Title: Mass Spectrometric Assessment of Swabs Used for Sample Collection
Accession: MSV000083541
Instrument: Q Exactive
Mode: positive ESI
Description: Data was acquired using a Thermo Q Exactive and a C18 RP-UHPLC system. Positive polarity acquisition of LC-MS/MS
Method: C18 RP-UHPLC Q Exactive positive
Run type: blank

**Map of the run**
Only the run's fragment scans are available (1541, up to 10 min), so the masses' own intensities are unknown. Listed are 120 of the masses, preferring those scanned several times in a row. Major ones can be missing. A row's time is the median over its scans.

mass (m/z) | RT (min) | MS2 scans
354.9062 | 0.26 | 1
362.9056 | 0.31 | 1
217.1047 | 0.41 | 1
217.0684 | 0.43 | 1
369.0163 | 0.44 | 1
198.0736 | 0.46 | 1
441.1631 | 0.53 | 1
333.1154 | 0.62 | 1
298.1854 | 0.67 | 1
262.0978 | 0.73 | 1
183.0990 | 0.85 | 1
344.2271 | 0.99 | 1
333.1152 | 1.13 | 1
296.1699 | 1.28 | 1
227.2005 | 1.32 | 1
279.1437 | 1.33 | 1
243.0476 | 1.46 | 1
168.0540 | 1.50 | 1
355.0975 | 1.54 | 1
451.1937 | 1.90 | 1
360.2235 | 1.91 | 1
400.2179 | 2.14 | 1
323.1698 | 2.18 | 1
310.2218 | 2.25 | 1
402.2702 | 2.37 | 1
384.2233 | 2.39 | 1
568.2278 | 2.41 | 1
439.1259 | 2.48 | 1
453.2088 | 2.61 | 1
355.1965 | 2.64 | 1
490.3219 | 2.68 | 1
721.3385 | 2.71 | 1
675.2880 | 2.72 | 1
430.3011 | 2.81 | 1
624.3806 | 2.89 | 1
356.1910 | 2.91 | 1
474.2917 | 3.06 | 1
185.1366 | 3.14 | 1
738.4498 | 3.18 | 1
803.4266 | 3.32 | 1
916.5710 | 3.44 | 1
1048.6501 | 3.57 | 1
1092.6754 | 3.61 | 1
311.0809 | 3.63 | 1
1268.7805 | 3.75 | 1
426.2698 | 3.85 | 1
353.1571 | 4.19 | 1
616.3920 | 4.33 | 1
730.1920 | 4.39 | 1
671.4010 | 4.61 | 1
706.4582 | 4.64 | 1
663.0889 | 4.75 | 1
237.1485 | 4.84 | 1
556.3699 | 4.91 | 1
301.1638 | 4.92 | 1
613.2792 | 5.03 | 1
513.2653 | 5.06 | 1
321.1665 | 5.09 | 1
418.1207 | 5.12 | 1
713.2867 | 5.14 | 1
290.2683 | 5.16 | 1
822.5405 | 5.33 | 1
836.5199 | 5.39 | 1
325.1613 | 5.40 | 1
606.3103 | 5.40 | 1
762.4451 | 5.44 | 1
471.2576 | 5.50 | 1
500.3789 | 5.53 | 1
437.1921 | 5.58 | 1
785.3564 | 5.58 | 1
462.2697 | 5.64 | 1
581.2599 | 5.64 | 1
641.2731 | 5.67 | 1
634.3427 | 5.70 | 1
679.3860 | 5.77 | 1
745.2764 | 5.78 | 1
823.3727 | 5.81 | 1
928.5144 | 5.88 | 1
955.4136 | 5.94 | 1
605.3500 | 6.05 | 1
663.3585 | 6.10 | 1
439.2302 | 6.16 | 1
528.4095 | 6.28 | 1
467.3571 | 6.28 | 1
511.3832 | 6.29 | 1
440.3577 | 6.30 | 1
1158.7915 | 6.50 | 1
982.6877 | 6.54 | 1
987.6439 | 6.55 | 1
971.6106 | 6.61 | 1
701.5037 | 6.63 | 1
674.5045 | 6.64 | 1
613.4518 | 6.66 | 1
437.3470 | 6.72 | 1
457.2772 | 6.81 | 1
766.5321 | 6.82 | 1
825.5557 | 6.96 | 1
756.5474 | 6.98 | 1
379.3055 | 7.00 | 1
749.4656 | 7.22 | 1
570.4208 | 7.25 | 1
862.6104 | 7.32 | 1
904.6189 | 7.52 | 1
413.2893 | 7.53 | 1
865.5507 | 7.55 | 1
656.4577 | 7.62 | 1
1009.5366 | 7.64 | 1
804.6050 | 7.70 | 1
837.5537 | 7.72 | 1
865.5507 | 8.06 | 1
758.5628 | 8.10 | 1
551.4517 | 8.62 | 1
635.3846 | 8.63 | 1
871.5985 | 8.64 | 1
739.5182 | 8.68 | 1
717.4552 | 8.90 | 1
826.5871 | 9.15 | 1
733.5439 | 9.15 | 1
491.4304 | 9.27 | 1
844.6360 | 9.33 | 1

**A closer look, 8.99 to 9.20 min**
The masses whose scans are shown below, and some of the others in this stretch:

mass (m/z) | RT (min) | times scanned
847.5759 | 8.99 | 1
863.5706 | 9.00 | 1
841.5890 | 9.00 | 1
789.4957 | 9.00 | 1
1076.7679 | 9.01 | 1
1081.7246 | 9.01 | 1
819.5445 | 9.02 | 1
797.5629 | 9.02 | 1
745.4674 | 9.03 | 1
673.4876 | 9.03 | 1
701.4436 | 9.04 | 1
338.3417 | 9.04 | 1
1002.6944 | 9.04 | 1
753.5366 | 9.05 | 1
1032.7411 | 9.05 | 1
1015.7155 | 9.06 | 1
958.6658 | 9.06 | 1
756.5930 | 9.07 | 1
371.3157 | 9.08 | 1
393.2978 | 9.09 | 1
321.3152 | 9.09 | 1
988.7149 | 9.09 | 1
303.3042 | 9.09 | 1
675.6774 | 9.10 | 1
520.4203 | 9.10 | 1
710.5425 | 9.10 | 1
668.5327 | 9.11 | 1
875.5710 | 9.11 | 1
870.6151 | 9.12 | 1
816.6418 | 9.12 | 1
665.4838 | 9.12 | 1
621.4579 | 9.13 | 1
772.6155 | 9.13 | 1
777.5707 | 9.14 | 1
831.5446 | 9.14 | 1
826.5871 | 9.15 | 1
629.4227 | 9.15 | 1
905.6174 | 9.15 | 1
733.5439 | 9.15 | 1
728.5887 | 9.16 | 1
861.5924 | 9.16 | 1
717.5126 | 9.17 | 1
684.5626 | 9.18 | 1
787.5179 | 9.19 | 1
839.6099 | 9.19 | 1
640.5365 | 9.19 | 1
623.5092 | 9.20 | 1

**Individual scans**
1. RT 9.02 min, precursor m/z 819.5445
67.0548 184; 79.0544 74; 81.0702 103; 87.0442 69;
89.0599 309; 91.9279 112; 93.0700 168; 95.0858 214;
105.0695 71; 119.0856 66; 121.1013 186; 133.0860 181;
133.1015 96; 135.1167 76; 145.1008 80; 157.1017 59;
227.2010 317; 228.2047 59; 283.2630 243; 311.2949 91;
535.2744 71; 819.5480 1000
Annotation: Low-mass fragments fit 157.1017 C12H13+, 135.1167 C10H15+, 121.1013 C9H13+, 119.0856 C9H11+, 105.0695 C8H9+, 95.0858 C7H11+, 93.0700 C7H9+, 89.0599 C4H9O2+, 87.0442 C4H7O2+, 81.0702 C6H9+, 79.0544 C6H7+, 67.0548 C5H7+. Possible markers: 89.0599 (polyethylene glycol unit). Formula: undetermined. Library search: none.

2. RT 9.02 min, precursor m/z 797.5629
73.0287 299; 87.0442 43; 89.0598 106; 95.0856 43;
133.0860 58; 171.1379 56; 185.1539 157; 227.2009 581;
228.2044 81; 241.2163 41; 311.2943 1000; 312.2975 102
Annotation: Low-mass fragments fit 171.1379 C10H19O2+, 89.0598 C4H9O2+, 73.0287 C3H5O2+. Formula: undetermined. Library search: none.

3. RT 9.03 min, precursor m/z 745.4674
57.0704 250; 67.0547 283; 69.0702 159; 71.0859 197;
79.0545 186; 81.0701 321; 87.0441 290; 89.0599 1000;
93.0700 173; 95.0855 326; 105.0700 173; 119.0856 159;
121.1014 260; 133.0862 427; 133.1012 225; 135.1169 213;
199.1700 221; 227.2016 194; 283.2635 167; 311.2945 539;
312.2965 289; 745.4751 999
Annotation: Low-mass fragments fit 135.1169 C10H15+, 121.1014 C9H13+, 119.0856 C9H11+, 105.0700 C8H9+, 95.0855 C7H11+, 93.0700 C7H9+, 89.0599 C4H9O2+, 87.0441 C4H7O2+, 81.0701 C6H9+, 79.0545 C6H7+, 71.0859 C5H11+, 69.0702 C5H9+, 67.0547 C5H7+, 57.0704 C4H9+. Possible markers: 89.0599 (polyethylene glycol unit). Formula: undetermined. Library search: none.

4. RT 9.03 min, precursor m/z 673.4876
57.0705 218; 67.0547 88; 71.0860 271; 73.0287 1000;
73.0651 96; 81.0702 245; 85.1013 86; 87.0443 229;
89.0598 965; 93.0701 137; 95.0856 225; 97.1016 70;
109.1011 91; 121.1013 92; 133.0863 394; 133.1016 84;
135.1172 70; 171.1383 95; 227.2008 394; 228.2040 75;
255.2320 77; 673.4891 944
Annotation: Tentative composition C35H70NaO10+. This ion alone may not settle the call. (p = 0.53).
Peaks:
- 57.0705: C4H9+
- 67.0547: C5H7+
- 71.0860: C5H11+
- 73.0287: C3H5O2+
- 73.0651: C4H9O+
- 81.0702: C6H9+
- 85.1013: C6H13+
- 87.0443: C4H7O2+
- 93.0701: C7H9+
- 95.0856: C7H11+
- 97.1016: C7H13+
- 109.1011: C8H13+
- 121.1013: C9H13+
- 135.1172: C10H15+
- 171.1383: C10H19O2+
- 227.2008: C14H27O2+
- 255.2320: C16H31O2+
- 673.4891: C35H70NaO10+ (precursor)

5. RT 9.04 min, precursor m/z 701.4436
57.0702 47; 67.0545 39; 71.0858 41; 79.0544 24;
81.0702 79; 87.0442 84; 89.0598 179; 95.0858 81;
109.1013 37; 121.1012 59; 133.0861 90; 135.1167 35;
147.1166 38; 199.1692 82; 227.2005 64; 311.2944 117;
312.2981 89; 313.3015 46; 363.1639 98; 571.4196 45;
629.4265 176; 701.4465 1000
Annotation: Low-mass fragments fit 147.1166 C11H15+, 135.1167 C10H15+, 121.1012 C9H13+, 109.1013 C8H13+, 95.0858 C7H11+, 89.0598 C4H9O2+, 87.0442 C4H7O2+, 81.0702 C6H9+, 79.0544 C6H7+, 71.0858 C5H11+, 67.0545 C5H7+, 57.0702 C4H9+. Possible markers: 89.0598 (polyethylene glycol unit). Formula: undetermined. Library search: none.

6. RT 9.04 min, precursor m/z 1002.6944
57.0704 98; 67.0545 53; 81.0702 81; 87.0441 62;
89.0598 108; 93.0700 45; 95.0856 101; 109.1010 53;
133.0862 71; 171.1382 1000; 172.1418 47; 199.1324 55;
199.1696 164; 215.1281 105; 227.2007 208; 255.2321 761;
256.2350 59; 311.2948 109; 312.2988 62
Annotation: Low-mass fragments fit 171.1382 C10H19O2+, 109.1010 C8H13+, 95.0856 C7H11+, 89.0598 C4H9O2+, 87.0441 C4H7O2+, 81.0702 C6H9+, 67.0545 C5H7+, 57.0704 C4H9+. Formula: undetermined. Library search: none.

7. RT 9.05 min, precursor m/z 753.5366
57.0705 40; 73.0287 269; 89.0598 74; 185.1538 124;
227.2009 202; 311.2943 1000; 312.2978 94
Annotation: Low-mass fragments fit 89.0598 C4H9O2+, 73.0287 C3H5O2+. Formula candidates: C39H77O13+, score 0.32. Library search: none.

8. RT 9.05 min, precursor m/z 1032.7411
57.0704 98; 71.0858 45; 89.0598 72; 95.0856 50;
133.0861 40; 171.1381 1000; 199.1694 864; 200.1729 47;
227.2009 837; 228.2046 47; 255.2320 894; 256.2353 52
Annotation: Low-mass fragments fit 171.1381 C10H19O2+, 95.0856 C7H11+, 89.0598 C4H9O2+, 57.0704 C4H9+. Formula: undetermined. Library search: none.

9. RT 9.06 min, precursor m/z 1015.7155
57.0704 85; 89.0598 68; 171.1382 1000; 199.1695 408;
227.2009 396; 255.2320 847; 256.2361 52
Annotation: Low-mass fragments fit 171.1382 C10H19O2+, 89.0598 C4H9O2+, 57.0704 C4H9+. Formula: undetermined. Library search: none.

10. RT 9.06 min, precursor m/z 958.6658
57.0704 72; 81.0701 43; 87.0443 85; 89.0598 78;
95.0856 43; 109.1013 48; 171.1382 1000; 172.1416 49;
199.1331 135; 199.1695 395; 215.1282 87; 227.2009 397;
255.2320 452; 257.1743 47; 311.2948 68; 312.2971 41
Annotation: Low-mass fragments fit 171.1382 C10H19O2+, 89.0598 C4H9O2+, 87.0443 C4H7O2+, 57.0704 C4H9+. Formula: undetermined. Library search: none.

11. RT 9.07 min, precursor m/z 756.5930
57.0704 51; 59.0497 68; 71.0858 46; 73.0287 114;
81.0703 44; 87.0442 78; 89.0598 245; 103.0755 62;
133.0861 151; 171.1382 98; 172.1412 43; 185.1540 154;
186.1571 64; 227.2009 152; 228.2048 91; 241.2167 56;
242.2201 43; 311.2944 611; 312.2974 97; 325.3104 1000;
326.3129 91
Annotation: Low-mass fragments fit 171.1382 C10H19O2+, 103.0755 C5H11O2+, 89.0598 C4H9O2+, 87.0442 C4H7O2+, 73.0287 C3H5O2+, 57.0704 C4H9+. Possible markers: 89.0598 (polyethylene glycol unit). Formula: undetermined. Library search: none.

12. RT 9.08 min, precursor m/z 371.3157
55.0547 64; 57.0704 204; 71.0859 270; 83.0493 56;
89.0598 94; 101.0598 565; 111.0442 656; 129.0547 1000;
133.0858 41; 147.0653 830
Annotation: Putatively Di(2-ethylhexyl) adipate (C22H42O4, [M+H]+): C(CCC(=O)OCC(CC)CCCC)CC(=O)OCC(CC)CCCC.
Peaks:
- 55.0547: C4H7+
- 57.0704: C4H9+
- 71.0859: C5H11+
- 83.0493: C5H7O+
- 101.0598: C5H9O2+
- 111.0442: C6H7O2+
- 129.0547: C6H9O3+
- 147.0653: C6H11O4+

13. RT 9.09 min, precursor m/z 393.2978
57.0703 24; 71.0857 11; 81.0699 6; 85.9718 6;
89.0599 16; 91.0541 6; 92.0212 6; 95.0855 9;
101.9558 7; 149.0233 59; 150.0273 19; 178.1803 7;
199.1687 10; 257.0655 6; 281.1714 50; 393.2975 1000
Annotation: Elutes with scan 12, and the two masses fit one molecule, C22H42O4, as [M+H]+ there and [M+Na]+ here. So this ion is probably C22H42NaO4+.

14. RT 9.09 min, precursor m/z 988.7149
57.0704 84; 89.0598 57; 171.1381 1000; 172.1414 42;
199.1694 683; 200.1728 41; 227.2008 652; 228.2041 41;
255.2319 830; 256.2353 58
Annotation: Tentative composition C50H102NO17+. (p = 0.68).
Structure candidates for C50H98O17 [M+NH4]+, most likely first:
- CCCCCCCCCCCCCC(=O)OCCOCCOCCOCCOCCOCCOCCOCCOCCOCCOCCOCCOCCOCCOC(=O)CCCCCCC (in silico) (0.17)
- other (0.83)
Peaks:
- 57.0704: C4H9+
- 89.0598: C4H9O2+
- 171.1381: C10H19O2+
- 199.1694: C12H23O2+
- 227.2008: C14H27O2+
- 255.2319: C16H31O2+

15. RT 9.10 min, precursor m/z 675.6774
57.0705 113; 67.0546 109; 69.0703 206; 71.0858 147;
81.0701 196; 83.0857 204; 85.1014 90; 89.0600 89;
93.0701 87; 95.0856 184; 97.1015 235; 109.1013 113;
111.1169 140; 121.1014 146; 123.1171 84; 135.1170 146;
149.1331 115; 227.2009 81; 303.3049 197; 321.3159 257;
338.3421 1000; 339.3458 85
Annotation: The ion at 338.3421 would be the monomer if this is a proton-bound dimer. Low-mass fragments fit 149.1331 C11H17+, 135.1170 C10H15+, 123.1171 C9H15+, 121.1014 C9H13+, 111.1169 C8H15+, 109.1013 C8H13+, 97.1015 C7H13+, 95.0856 C7H11+, 93.0701 C7H9+, 89.0600 C4H9O2+, 85.1014 C6H13+, 83.0857 C6H11+, 81.0701 C6H9+, 71.0858 C5H11+, 69.0703 C5H9+, 67.0546 C5H7+. Formula candidates: C44H87N2O2+, score 0.49. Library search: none.

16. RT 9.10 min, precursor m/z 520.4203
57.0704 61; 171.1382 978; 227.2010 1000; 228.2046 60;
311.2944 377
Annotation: Tentatively CCCCCCCCCCCC(=O)OCCOCCOCCOCCOC(=O)CCCCCCC or a related isomer (C28H54O7, [M+NH4]+). (p = 0.52).
Structure candidates for C28H54O7 [M+NH4]+, most likely first:
- CCCCCCCCCCCC(=O)OCCOCCOCCOCCOC(=O)CCCCCCC (0.35)
- CCCCCCCCCCCC(=O)OCCOCCOCCOCCOC(=O)C(CC)CCCC (0.24)
- other (0.41)
Peaks:
- 57.0704: C4H9+
- 171.1382: C10H19O2+
- 227.2010: C14H27O2+
- 311.2944: C20H39O2+

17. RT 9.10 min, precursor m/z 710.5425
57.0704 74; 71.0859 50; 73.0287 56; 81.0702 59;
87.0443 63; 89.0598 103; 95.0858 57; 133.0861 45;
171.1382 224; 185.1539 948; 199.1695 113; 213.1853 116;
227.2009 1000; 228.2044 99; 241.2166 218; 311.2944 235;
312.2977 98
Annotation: Low-mass fragments fit 171.1382 C10H19O2+, 95.0858 C7H11+, 89.0598 C4H9O2+, 87.0443 C4H7O2+, 81.0702 C6H9+, 73.0287 C3H5O2+, 57.0704 C4H9+. Formula candidates: C37H76NO11+, score 0.10. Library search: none.

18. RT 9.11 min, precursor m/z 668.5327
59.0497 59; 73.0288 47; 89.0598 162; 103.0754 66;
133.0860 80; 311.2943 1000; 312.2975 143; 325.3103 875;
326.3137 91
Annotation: Tentative composition C35H74NO10+. A better scan would help confirm this. (p = 0.57).
Structure candidates for C35H70O10 [M+NH4]+, most likely first:
- CCCCCCCCCCCCCCCCCC(=O)OCCOCCOCCOCCOCCOCCOCCOCCOC (0.37)
- other (0.63)
Peaks:
- 59.0497: C3H7O+
- 73.0288: C3H5O2+
- 103.0754: C5H11O2+
- 311.2943: C20H39O2+
- 325.3103: C21H41O2+

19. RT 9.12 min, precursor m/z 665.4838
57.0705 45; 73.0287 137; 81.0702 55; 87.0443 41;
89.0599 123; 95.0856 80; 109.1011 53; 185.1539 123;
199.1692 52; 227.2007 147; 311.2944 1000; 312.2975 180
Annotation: Formula candidates: C35H69O11+, score 0.74. If right, neutral C35H68O11, [M+H]+. If C35H69O11+: peaks explained: 311.2944 C20H39O2+, 227.2007 C14H27O2+, 199.1692 C12H23O2+, 185.1539 C11H21O2+, 109.1011 C8H13+, 95.0856 C7H11+, 89.0599 C4H9O2+, 87.0443 C4H7O2+, 81.0702 C6H9+, 73.0287 C3H5O2+, 57.0705 C4H9+. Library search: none.

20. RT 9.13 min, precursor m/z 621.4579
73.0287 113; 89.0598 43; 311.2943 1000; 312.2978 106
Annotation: Formula candidates: C33H65O10+, score 0.72. If right, neutral C33H64O10, [M+H]+. If C33H65O10+: peaks explained: 311.2943 C20H39O2+, 89.0598 C4H9O2+, 73.0287 C3H5O2+. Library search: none.

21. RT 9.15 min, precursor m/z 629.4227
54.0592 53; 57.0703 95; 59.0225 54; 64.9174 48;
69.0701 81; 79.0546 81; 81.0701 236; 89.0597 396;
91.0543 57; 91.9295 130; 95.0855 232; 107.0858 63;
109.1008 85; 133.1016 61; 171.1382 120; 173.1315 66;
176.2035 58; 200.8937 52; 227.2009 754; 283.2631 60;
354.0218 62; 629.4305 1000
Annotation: Low-mass fragments fit 171.1382 C10H19O2+, 109.1008 C8H13+, 107.0858 C8H11+, 95.0855 C7H11+, 91.0543 C7H7+, 89.0597 C4H9O2+, 81.0701 C6H9+, 79.0546 C6H7+, 69.0701 C5H9+, 57.0703 C4H9+. Possible markers: 89.0597 (polyethylene glycol unit). Formula: undetermined. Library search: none.

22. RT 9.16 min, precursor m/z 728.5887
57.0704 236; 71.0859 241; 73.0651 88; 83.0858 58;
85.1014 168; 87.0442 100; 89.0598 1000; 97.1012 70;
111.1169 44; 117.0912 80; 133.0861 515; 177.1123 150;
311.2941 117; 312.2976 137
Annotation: Tentatively CCCCCCCCCCCCCCCCCCOCCOCCOCCOCCOCCOCCOCCOCCOCCOCCO or a related isomer (C38H78O11, [M+NH4]+). (p = 0.68).
Peaks:
- 57.0704: C4H9+
- 71.0859: C5H11+
- 73.0651: C4H9O+
- 83.0858: C6H11+
- 85.1014: C6H13+
- 87.0442: C4H7O2+
- 97.1012: C7H13+
- 111.1169: C8H15+
- 117.0912: C6H13O2+
- 311.2941: C20H39O2+

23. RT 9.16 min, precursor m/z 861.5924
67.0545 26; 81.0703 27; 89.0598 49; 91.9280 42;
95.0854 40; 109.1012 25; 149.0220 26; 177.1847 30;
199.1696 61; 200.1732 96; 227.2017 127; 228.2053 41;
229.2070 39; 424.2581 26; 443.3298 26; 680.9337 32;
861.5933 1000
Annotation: Tentative composition C44H86NaO14+. A better scan would help confirm this. (p = 0.72).
Structure candidates for C44H86O14 [M+Na]+, most likely first:
- CCCCCCCCCCCC(=O)OCCOCCOCCOCCOCCOCCOCCOCCOCCOCCOCCOC(=O)CCCCCCCCC (0.24)
- other (0.76)
Peaks:
- 67.0545: C5H7+
- 81.0703: C6H9+
- 89.0598: C4H9O2+
- 95.0854: C7H11+
- 109.1012: C8H13+
- 199.1696: C12H23O2+
- 227.2017: C14H27O2+
- 861.5933: C44H86NaO14+ (precursor)

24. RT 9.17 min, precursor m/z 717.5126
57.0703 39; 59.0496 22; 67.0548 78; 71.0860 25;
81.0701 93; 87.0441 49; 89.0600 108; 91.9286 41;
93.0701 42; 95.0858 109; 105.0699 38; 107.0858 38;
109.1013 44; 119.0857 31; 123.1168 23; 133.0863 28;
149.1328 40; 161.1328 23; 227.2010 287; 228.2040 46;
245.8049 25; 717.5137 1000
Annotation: Tentatively CCCCCCCCCCCCCCCCCC(=O)OCCOCCOCCOCCOCCOCCOCCOCCOCCOC or a related isomer (C37H74O11, [M+Na]+). This ion alone may not settle the call. (p = 0.53).
Peaks:
- 57.0703: C4H9+
- 59.0496: C3H7O+
- 67.0548: C5H7+
- 71.0860: C5H11+
- 81.0701: C6H9+
- 87.0441: C4H7O2+
- 93.0701: C7H9+
- 95.0858: C7H11+
- 105.0699: C8H9+
- 107.0858: C8H11+
- 109.1013: C8H13+
- 119.0857: C9H11+
- 123.1168: C9H15+
- 149.1328: C11H17+
- 161.1328: C12H17+
- 227.2010: C14H27O2+
- 717.5137: C37H74NaO11+ (precursor)

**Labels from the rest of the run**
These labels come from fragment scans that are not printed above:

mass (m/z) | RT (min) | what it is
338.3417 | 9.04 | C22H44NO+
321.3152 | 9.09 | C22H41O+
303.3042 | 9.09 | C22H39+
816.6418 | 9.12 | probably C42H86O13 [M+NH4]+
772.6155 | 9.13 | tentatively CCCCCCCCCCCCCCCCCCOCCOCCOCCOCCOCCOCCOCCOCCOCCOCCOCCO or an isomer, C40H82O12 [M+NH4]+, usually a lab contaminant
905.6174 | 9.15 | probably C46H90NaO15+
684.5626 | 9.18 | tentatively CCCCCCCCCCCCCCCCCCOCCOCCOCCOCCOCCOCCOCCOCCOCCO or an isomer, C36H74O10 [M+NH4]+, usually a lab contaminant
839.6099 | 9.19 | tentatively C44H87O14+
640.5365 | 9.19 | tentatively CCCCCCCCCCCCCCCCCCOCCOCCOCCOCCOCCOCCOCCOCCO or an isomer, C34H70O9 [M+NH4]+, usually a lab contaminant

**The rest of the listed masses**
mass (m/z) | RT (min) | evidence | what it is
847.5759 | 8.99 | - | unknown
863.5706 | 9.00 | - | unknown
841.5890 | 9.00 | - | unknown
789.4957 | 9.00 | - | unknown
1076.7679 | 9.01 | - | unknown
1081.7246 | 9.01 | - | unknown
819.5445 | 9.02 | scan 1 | unknown
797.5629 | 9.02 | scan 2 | unknown
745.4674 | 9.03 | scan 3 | unknown
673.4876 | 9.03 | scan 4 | tentatively C35H70NaO10+
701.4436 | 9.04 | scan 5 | unknown
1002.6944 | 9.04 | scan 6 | unknown
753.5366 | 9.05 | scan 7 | unknown
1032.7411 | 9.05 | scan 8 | unknown
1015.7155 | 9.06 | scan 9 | unknown
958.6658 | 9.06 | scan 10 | unknown
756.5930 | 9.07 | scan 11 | unknown
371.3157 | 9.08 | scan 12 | putatively Di(2-ethylhexyl) adipate, C22H42O4 [M+H]+, usually a lab contaminant
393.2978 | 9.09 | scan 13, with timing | probably [M+Na]+ of the molecule that gives 371.3157 (putatively Di(2-ethylhexyl) adipate), usually a lab contaminant
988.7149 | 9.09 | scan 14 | tentatively C50H102NO17+
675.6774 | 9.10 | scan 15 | unknown
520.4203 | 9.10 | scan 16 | tentatively CCCCCCCCCCCC(=O)OCCOCCOCCOCCOC(=O)CCCCCCC or an isomer, C28H54O7 [M+NH4]+, usually a lab contaminant
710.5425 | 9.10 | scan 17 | unknown
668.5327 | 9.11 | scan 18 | tentatively C35H74NO10+
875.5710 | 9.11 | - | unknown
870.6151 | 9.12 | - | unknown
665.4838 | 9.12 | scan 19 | unknown
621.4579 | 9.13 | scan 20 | unknown
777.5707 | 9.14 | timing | probably [M+Na]+ of the molecule that gives 772.6155 (C40H82O12), usually a lab contaminant
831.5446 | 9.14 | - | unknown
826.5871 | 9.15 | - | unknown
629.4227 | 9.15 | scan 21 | unknown
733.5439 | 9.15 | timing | probably [M+Na]+ of the molecule that gives 728.5887 (C38H78O11), usually a lab contaminant
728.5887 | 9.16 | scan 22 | tentatively CCCCCCCCCCCCCCCCCCOCCOCCOCCOCCOCCOCCOCCOCCOCCOCCO or an isomer, C38H78O11 [M+NH4]+, usually a lab contaminant
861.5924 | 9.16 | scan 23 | tentatively C44H86NaO14+
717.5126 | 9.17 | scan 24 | tentatively CCCCCCCCCCCCCCCCCC(=O)OCCOCCOCCOCCOCCOCCOCCOCCOCCOC or an isomer, C37H74O11 [M+Na]+, usually a lab contaminant
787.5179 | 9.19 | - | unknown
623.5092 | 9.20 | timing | probably [M+H]+ of the molecule that gives 640.5365 (tentatively CCCCCCCCCCCCCCCCCCOCCOCCOCCOCCOCCOCCOCCOCCO or an isomer), usually a lab contaminant

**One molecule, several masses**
- At 9.08 min, 2 masses probably come from one molecule, putatively Di(2-ethylhexyl) adipate (C22H42O4), usually a lab contaminant: 371.3157 [M+H]+ and 393.2978 [M+Na]+.
- At 9.13 min, 2 masses probably come from one molecule, tentatively CCCCCCCCCCCCCCCCCCOCCOCCOCCOCCOCCOCCOCCOCCOCCOCCOCCO or an isomer (C40H82O12), usually a lab contaminant: 772.6155 [M+NH4]+ and 777.5707 [M+Na]+.
- At 9.16 min, 2 masses probably come from one molecule, tentatively CCCCCCCCCCCCCCCCCCOCCOCCOCCOCCOCCOCCOCCOCCOCCOCCO or an isomer (C38H78O11), usually a lab contaminant: 728.5887 [M+NH4]+ and 733.5439 [M+Na]+.
- At 9.19 min, 2 masses probably come from one molecule, tentatively CCCCCCCCCCCCCCCCCCOCCOCCOCCOCCOCCOCCOCCOCCO or an isomer (C34H70O9), usually a lab contaminant: 640.5365 [M+NH4]+ and 623.5092 [M+H]+.